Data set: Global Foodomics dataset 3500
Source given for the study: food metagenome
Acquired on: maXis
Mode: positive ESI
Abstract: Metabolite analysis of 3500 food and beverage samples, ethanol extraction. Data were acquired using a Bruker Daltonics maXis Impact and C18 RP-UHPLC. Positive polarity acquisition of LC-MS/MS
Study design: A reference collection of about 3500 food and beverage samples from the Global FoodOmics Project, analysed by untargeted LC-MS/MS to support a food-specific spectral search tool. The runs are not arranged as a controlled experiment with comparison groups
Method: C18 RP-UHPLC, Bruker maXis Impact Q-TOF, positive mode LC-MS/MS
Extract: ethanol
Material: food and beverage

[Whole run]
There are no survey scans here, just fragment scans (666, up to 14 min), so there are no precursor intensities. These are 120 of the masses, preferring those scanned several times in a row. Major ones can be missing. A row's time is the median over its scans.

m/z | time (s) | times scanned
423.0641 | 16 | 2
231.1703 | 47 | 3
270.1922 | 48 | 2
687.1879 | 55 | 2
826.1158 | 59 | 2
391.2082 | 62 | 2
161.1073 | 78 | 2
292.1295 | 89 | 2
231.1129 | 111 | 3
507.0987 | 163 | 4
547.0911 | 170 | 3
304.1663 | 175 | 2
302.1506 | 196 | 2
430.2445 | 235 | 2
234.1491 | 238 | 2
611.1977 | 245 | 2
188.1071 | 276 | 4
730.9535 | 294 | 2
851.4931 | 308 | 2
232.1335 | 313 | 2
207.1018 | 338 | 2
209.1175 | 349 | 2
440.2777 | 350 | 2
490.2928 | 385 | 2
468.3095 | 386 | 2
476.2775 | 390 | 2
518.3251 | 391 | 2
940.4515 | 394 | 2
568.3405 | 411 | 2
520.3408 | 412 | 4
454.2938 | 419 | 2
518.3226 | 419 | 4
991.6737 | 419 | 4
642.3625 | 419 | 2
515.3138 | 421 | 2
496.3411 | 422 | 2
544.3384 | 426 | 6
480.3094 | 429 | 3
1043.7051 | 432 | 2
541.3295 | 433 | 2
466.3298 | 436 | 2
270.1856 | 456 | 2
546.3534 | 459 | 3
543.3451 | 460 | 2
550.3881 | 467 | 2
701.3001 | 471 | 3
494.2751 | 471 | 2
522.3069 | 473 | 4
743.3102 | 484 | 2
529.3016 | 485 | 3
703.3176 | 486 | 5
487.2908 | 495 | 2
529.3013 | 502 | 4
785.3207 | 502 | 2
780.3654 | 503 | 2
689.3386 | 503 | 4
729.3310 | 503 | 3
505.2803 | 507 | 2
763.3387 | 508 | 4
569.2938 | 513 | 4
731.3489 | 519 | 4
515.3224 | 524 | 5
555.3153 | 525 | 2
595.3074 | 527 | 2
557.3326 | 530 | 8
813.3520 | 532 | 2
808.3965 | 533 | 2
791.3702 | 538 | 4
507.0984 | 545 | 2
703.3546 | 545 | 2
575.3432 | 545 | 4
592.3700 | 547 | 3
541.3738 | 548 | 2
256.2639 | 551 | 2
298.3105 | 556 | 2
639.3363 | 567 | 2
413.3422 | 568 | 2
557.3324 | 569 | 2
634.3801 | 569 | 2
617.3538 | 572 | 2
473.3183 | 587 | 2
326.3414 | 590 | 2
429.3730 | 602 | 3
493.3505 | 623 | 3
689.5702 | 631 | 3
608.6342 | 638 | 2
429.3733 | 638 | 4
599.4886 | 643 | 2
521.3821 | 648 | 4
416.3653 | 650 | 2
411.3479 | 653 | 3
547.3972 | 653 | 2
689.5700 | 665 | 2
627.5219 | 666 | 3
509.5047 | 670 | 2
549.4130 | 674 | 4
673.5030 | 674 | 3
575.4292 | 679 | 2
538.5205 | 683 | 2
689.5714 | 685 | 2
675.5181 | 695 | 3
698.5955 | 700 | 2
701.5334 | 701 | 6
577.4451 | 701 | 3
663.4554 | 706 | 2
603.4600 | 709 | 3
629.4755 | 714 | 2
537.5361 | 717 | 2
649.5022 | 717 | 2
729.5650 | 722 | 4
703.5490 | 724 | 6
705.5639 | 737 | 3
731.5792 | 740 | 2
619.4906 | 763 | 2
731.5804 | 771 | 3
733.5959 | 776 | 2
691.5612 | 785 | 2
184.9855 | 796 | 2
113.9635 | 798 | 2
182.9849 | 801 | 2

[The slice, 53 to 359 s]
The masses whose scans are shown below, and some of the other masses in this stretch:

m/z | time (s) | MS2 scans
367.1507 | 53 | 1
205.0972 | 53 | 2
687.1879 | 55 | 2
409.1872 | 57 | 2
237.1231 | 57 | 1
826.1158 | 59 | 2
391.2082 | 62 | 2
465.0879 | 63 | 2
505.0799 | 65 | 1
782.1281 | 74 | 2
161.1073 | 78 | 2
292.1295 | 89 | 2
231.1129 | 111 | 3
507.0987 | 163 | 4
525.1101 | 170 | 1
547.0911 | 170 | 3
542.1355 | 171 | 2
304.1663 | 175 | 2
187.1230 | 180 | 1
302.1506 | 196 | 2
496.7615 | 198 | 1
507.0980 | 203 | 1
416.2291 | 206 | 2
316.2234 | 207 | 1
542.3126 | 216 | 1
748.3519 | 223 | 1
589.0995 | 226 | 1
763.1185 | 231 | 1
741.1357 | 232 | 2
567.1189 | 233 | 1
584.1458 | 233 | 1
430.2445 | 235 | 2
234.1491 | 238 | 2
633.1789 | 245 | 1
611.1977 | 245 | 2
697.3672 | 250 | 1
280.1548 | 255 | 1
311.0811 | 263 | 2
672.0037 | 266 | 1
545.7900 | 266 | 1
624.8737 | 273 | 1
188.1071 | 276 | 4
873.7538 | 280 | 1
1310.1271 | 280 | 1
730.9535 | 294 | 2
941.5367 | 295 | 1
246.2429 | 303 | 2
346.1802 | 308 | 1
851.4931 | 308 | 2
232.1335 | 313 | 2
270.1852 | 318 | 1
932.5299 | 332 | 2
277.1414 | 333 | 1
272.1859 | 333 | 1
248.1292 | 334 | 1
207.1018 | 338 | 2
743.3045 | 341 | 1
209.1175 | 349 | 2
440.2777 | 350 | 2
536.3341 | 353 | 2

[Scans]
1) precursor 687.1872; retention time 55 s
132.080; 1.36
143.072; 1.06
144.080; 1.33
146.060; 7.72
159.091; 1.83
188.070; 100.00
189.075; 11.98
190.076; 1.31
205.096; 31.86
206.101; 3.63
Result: Tentative composition C28H35N2O18+. This ion alone may not settle the call.
Peak formulas, by exact mass: 146.060 C9H8NO+ | 188.070 C11H10NO2+ | 205.096 C11H13N2O2+

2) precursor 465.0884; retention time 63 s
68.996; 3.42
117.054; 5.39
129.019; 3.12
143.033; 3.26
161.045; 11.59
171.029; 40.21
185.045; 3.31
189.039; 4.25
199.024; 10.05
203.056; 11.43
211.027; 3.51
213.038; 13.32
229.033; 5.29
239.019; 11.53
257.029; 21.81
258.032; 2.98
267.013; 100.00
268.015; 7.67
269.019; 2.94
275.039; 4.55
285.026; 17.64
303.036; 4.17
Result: Losses from the precursor: C6H12O6 to 285.026. Fragments with one fitting formula: 161.045 C6H9O5+, 117.054 C5H9O3+.

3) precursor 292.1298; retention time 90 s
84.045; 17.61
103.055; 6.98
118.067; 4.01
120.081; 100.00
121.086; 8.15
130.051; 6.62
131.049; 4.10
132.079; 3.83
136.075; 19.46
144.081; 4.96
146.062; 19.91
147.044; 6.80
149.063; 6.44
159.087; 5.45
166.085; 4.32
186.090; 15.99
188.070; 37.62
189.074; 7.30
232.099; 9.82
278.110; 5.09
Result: Ion formula C14H18N3O4+; adduct and structure open. Likely class: Carboxylic acids and derivatives. A better scan would help confirm this.
Peak formulas, by exact mass: 84.045 C4H6NO+ | 103.055 C8H7+ | 120.081 C8H10N+ | 131.049 C9H7O+ | 144.081 C10H10N+ | 147.044 C9H7O2+ | 188.070 C11H10NO2+

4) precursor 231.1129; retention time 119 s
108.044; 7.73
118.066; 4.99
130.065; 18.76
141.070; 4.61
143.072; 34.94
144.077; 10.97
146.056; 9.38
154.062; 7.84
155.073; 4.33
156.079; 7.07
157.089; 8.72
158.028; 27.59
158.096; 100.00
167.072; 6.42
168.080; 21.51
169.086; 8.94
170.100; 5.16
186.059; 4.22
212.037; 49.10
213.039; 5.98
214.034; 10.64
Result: [M+H]+ of C13H14N2O2, probably Tetrahydroharman-3-carboxylic acid, CC1NC(C(=O)O)Cc2c1[nH]c1ccccc21. Likely class: Harmala alkaloids. A better scan would help confirm this.
Peak formulas, by exact mass: 108.044 C6H6NO+ | 118.066 C8H8N+ | 130.065 C9H8N+ indolylmethyl (quinolinium) | 141.070 C11H9+ | 158.096 C11H12N+ | 168.080 C12H10N+
Chance of each structure for C13H14N2O2 [M+H]+: Tetrahydroharman-3-carboxylic acid, CC1NC(C(=O)O)Cc2c1[nH]c1ccccc21 (80%) | other (20%)

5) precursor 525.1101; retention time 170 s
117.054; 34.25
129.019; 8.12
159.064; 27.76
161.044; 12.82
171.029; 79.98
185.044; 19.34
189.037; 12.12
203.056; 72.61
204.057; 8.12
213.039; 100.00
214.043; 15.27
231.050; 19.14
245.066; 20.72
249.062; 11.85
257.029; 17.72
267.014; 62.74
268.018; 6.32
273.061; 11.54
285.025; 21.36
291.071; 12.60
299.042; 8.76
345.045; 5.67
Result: Tentative composition C19H25O17+. This ion alone may not settle the call.
Peak formulas, by exact mass: 117.054 C5H9O3+ | 129.019 C5H5O4+ | 161.044 C6H9O5+ | 171.029 C7H7O5+ | 185.044 C8H9O5+ | 203.056 C8H11O6+ | 213.039 C9H9O6+ | 231.050 C9H11O7+ | 245.066 C10H13O7+ | 249.062 C9H13O8+ | 257.029 C10H9O8+ | 267.014 C11H7O8+ | 273.061 C11H13O8+ | 285.025 C11H9O9+ | 291.071 C11H15O9+ | 345.045 C13H13O11+

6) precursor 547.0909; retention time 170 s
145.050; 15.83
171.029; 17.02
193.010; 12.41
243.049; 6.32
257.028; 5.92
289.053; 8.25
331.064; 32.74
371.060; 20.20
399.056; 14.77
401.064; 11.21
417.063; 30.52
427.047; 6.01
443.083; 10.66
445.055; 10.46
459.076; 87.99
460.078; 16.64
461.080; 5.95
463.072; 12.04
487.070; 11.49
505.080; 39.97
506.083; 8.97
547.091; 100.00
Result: Losses from the precursor: C2H2O to 505.080, C2H4O2 to 487.070, C6H8O6 to 371.060.

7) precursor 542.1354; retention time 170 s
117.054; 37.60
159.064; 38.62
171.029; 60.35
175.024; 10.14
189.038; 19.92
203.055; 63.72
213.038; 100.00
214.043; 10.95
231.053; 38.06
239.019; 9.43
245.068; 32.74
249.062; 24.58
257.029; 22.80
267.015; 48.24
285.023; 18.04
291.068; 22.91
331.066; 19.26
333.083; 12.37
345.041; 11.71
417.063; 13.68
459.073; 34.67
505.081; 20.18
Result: Fragments with one fitting formula: 171.029 C7H7O5+, 117.054 C5H9O3+.

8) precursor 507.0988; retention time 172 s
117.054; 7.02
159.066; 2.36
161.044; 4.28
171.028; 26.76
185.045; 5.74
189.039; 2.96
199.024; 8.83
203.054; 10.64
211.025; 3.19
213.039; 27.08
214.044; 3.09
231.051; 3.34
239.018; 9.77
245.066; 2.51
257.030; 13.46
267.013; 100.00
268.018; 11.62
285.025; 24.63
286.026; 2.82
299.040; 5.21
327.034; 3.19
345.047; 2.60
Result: Likely formula C19H22O16 ([M+H]+, ion C19H23O16+).
Peak formulas, by exact mass: 117.054 C5H9O3+ | 161.044 C6H9O5+ | 171.028 C7H7O5+ | 185.045 C8H9O5+ | 199.024 C8H7O6+ | 213.039 C9H9O6+ | 239.018 C10H7O7+ | 257.030 C10H9O8+ | 267.013 C11H7O8+ | 285.025 C11H9O9+ | 299.040 C12H11O9+

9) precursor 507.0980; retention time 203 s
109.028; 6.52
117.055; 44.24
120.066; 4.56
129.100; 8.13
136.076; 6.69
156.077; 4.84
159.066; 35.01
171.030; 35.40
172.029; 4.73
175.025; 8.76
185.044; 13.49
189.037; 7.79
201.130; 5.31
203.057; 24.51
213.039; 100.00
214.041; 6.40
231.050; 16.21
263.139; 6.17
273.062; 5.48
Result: Fragments with one fitting formula: 171.030 C7H7O5+, 136.076 C8H10NO+, 117.055 C5H9O3+.

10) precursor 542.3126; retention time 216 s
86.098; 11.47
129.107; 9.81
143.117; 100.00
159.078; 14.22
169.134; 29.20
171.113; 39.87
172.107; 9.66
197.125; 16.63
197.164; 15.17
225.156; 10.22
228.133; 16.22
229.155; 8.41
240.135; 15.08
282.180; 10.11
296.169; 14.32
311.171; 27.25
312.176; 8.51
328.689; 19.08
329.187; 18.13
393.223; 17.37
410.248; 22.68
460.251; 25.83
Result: Fragments with one fitting formula: 169.134 C9H17N2O+.

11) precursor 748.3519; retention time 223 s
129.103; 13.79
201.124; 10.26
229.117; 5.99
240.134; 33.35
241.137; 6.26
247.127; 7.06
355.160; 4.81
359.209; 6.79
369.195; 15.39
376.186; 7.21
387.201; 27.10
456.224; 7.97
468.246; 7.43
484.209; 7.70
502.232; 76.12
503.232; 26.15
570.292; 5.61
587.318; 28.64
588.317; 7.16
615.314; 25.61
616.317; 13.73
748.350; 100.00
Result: Tentative composition C34H50N7O12+.
Peak formulas, by exact mass: 129.103 C6H13N2O+ | 201.124 C9H17N2O3+ | 240.134 C11H18N3O3+ | 359.209 C19H27N4O3+ | 387.201 C19H31O8+ | 484.209 C25H30N3O7+ | 502.232 C26H34N2O8+• | 503.232 C16H35N6O12+ | 616.317 C27H46N5O11+ | 748.350 precursor

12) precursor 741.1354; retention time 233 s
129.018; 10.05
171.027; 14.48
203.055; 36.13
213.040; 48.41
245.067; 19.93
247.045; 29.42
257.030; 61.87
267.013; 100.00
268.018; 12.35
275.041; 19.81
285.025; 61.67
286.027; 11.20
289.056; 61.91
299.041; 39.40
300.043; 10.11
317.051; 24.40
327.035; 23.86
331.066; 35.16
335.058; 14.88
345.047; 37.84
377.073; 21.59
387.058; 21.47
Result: Tentative formulas, best first: C21H34N4O23P+ 0.28.

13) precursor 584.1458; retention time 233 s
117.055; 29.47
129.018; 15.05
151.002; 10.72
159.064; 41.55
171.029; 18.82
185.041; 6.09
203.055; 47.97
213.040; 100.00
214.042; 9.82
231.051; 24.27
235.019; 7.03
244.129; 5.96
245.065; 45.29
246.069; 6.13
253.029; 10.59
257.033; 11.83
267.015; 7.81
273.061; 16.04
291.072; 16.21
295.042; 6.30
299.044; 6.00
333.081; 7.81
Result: Fragments with one fitting formula: 171.029 C7H7O5+, 117.055 C5H9O3+.

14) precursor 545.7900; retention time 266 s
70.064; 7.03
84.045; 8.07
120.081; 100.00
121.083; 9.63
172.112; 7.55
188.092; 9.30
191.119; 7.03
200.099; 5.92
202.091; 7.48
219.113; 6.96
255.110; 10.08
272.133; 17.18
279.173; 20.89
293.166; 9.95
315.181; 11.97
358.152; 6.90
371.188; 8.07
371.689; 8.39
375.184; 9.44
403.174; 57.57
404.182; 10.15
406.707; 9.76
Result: Fragments with one fitting formula: 172.112 C12H14N+, 120.081 C8H10N+, 84.045 C4H6NO+.

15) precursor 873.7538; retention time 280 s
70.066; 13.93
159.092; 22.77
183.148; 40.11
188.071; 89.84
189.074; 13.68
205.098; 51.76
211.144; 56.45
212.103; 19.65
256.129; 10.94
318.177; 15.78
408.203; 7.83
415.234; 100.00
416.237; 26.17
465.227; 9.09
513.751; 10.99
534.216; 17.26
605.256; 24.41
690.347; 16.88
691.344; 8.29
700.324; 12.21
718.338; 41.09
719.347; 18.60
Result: Fragments with one fitting formula: 159.092 C10H11N2+, 70.066 C4H8N+.

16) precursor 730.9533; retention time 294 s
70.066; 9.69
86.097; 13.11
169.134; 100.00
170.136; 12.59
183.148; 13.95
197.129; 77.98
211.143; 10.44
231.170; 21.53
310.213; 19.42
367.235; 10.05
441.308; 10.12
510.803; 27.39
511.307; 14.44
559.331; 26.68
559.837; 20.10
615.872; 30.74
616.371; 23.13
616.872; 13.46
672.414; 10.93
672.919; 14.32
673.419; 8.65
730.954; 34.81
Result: Fragments with one fitting formula: 169.134 C9H17N2O+, 86.097 C5H12N+.

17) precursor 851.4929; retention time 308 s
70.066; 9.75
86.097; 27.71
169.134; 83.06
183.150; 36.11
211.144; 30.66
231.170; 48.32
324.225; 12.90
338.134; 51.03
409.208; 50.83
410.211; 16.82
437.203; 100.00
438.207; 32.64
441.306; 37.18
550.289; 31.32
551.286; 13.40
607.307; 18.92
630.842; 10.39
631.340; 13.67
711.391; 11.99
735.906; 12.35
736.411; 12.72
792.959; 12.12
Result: Fragments with one fitting formula: 169.134 C9H17N2O+, 86.097 C5H12N+, 70.066 C4H8N+.

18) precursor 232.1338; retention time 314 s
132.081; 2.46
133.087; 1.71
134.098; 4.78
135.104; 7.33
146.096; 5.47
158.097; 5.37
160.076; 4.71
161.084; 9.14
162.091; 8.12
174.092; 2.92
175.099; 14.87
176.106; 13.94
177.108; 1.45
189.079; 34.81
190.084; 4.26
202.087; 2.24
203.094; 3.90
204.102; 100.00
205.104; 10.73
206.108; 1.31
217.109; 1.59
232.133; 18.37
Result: Likely formula C14H17NO2 ([M+H]+, ion C14H18NO2+).
Peak formulas, by exact mass: 134.098 C9H12N+ | 146.096 C10H12N+ | 158.097 C11H12N+ | 160.076 C10H10NO+ | 162.091 C10H12NO+ | 175.099 C11H13NO+• | 189.079 C11H11NO2+• | 204.102 C12H14NO2+ | 232.133 precursor
Chance of each structure for C14H17NO2 [M+H]+: 6-ethoxy-2,2,4-trimethylquinolin-8-one, CCOC1=CC(=O)C2=NC(C)(C)C=C(C)C2=C1 (17%) | other (83%)

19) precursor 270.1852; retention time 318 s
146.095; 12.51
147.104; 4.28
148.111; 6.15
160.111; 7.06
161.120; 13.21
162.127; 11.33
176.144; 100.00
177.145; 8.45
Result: Tentative composition C18H24NO+. This spectrum alone may not be enough to confirm it.
Peak formulas, by exact mass: 161.120 C11H15N+• | 176.144 C12H18N+

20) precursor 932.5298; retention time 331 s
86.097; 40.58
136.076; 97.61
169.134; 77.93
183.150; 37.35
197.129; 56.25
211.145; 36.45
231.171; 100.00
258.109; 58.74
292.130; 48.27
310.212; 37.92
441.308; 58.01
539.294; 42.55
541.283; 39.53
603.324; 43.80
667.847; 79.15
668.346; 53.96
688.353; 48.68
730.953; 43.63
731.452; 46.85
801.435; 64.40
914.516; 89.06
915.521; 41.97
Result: Losses from the precursor: H2O to 914.516. Fragments with one fitting formula: 169.134 C9H17N2O+, 86.097 C5H12N+.

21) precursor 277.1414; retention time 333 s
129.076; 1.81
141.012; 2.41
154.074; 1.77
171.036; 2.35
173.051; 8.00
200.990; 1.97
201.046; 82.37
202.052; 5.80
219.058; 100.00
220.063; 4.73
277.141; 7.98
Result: Ion formula C14H22NaO4+; adduct and structure open. This ion alone may not settle the call. Much of the strong signal is not assigned to this ion.

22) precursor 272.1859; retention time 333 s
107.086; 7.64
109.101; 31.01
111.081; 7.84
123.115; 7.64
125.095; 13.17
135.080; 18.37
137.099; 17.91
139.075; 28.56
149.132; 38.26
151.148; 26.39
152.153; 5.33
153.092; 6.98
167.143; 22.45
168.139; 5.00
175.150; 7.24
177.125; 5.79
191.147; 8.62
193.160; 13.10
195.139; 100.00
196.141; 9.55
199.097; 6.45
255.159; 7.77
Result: Likely formula C14H22O4 ([M+NH4]+, ion C14H26NO4+).
Peak formulas, by exact mass: 107.086 C8H11+ | 109.101 C8H13+ | 111.081 C7H11O+ | 125.095 C8H13O+ | 135.080 C9H11O+ | 139.075 C8H11O2+ | 149.132 C11H17+ | 151.148 C11H19+ | 153.092 C9H13O2+ | 167.143 C11H19O+ | 168.139 C10H18NO+ | 199.097 C10H15O4+ | 255.159 C14H23O4+

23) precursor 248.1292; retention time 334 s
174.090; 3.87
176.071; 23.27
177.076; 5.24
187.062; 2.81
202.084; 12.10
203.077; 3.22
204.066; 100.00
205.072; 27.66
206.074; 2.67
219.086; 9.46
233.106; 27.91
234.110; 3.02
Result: Tentatively Fagaramide, CC(C)CNC(=O)C=Cc1ccc2c(c1)OCO2 or a related isomer (C14H17NO3, [M+H]+). A better scan would help confirm this.
Peak formulas, by exact mass: 176.071 C10H10NO2+ | 204.066 C11H10NO3+ | 233.106 C13H15NO3+•
Chance of each structure for C14H17NO3 [M+H]+: Fagaramide, CC(C)CNC(=O)C=Cc1ccc2c(c1)OCO2 (32%) | 3-(1,3-benzodioxol-5-yl)-N-butan-2-ylprop-2-enamide, CCC(C)NC(=O)C=Cc1ccc2c(c1)OCO2 (3%) | other (65%)

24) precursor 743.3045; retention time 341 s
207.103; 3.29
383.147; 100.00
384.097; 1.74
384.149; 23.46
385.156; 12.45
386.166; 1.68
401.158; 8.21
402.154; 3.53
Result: Tentative composition C40H48NaO12+.
Peak formulas, by exact mass: 383.147 C20H24NaO6+ | 385.156 C27H22NaO+

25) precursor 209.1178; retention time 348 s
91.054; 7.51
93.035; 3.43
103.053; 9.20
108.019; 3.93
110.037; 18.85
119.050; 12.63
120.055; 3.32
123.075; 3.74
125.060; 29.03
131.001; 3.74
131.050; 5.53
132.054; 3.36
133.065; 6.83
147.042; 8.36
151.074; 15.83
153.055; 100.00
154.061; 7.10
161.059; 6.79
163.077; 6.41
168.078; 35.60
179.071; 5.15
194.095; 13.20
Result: Ion formula C12H17O3+; adduct and structure open. A better scan would help confirm this.
Peak formulas, by exact mass: 91.054 C7H7+ | 110.037 C6H6O2+• | 125.060 C7H9O2+ | 131.050 C9H7O+ | 133.065 C9H9O+ | 153.055 C8H9O3+ | 168.078 C9H12O3+• | 179.071 C10H11O3+
Chance of each structure for C12H16O3 [M+H]+: Isoelemicin, CC=Cc1cc(OC)c(OC)c(OC)c1 (38%) | alpha-Asarone, CC=Cc1cc(OC)c(OC)cc1OC (15%) | other (47%)

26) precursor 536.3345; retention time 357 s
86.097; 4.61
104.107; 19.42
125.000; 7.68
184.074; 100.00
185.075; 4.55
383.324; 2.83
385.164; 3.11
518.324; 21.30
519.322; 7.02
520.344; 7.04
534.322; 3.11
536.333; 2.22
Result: Likely formula C26H50NO8P ([M+H]+, ion C26H51NO8P+). Likely class: Glycerophospholipids.
Peak formulas, by exact mass: 86.097 C5H12N+ | 104.107 C5H14NO+ | 125.000 C2H6O4P+ | 184.074 C5H15NO4P+ | 518.324 C26H49NO7P+ | 536.333 precursor

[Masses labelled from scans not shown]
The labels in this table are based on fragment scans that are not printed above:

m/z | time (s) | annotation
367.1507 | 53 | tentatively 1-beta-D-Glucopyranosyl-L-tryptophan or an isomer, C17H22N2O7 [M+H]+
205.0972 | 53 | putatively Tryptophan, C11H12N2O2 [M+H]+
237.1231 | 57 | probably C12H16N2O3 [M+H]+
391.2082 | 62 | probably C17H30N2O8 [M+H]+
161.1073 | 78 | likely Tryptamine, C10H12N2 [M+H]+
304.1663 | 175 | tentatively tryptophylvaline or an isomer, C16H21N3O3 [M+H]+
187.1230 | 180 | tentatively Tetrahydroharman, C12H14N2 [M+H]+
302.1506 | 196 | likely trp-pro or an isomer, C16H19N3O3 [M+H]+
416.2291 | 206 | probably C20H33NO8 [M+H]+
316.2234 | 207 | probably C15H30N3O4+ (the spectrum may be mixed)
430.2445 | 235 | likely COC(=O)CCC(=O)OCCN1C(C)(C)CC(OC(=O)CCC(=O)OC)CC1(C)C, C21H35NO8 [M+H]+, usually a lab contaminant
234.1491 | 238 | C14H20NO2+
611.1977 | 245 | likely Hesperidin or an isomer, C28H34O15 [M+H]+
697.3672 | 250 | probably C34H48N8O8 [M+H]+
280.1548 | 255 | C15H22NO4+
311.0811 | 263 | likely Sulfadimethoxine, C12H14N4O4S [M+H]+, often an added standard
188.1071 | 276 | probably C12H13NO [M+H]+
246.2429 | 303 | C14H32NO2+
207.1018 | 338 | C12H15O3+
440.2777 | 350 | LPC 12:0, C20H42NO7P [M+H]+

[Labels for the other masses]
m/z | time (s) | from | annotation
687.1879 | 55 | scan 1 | tentatively C28H35N2O18+
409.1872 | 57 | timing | probably [2M+H]+ of the molecule that gives 205.0972 (putatively Tryptophan)
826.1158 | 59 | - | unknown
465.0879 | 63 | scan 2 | unknown
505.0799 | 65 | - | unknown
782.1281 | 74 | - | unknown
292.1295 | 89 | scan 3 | probably C14H18N3O4+
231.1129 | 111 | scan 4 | likely Tetrahydroharman-3-carboxylic acid, C13H14N2O2 [M+H]+
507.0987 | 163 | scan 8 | probably C19H22O16 [M+H]+
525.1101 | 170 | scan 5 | tentatively C19H25O17+
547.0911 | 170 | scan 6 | unknown
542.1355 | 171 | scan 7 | unknown
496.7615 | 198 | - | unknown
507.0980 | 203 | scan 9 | unknown
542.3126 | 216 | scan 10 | unknown
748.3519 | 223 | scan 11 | tentatively C34H50N7O12+
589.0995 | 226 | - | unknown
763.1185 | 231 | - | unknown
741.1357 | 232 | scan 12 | unknown
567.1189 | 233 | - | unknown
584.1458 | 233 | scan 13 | unknown
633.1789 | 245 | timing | probably [M+Na]+ of the molecule that gives 611.1977 (likely Hesperidin or an isomer)
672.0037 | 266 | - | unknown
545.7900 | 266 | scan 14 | unknown
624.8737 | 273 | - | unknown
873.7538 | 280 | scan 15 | unknown
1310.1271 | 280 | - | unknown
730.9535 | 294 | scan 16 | unknown
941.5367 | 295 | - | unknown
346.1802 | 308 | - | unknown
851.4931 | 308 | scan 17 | unknown
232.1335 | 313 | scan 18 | probably C14H17NO2 [M+H]+
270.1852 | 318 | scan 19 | tentatively C18H24NO+
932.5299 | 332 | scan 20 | unknown
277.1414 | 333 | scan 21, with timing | probably [M+Na]+ of the molecule that gives 272.1859 (C14H22O4)
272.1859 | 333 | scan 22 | probably C14H22O4 [M+NH4]+
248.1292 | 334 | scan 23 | tentatively Fagaramide or an isomer, C14H17NO3 [M+H]+
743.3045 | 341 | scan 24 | tentatively C40H48NaO12+
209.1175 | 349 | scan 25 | probably C12H17O3+
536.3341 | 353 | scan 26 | probably C26H50NO8P [M+H]+

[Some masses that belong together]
- At 53 s, 2 masses probably come from one molecule, putatively Tryptophan (C11H12N2O2): 205.0972 [M+H]+ and 409.1872 [2M+H]+.
- At 245 s, 2 masses probably come from one molecule, likely Hesperidin or an isomer (C28H34O15): 611.1977 [M+H]+ and 633.1789 [M+Na]+.
- At 333 s, 2 masses probably come from one molecule, C14H22O4: 272.1859 [M+NH4]+ and 277.1414 [M+Na]+.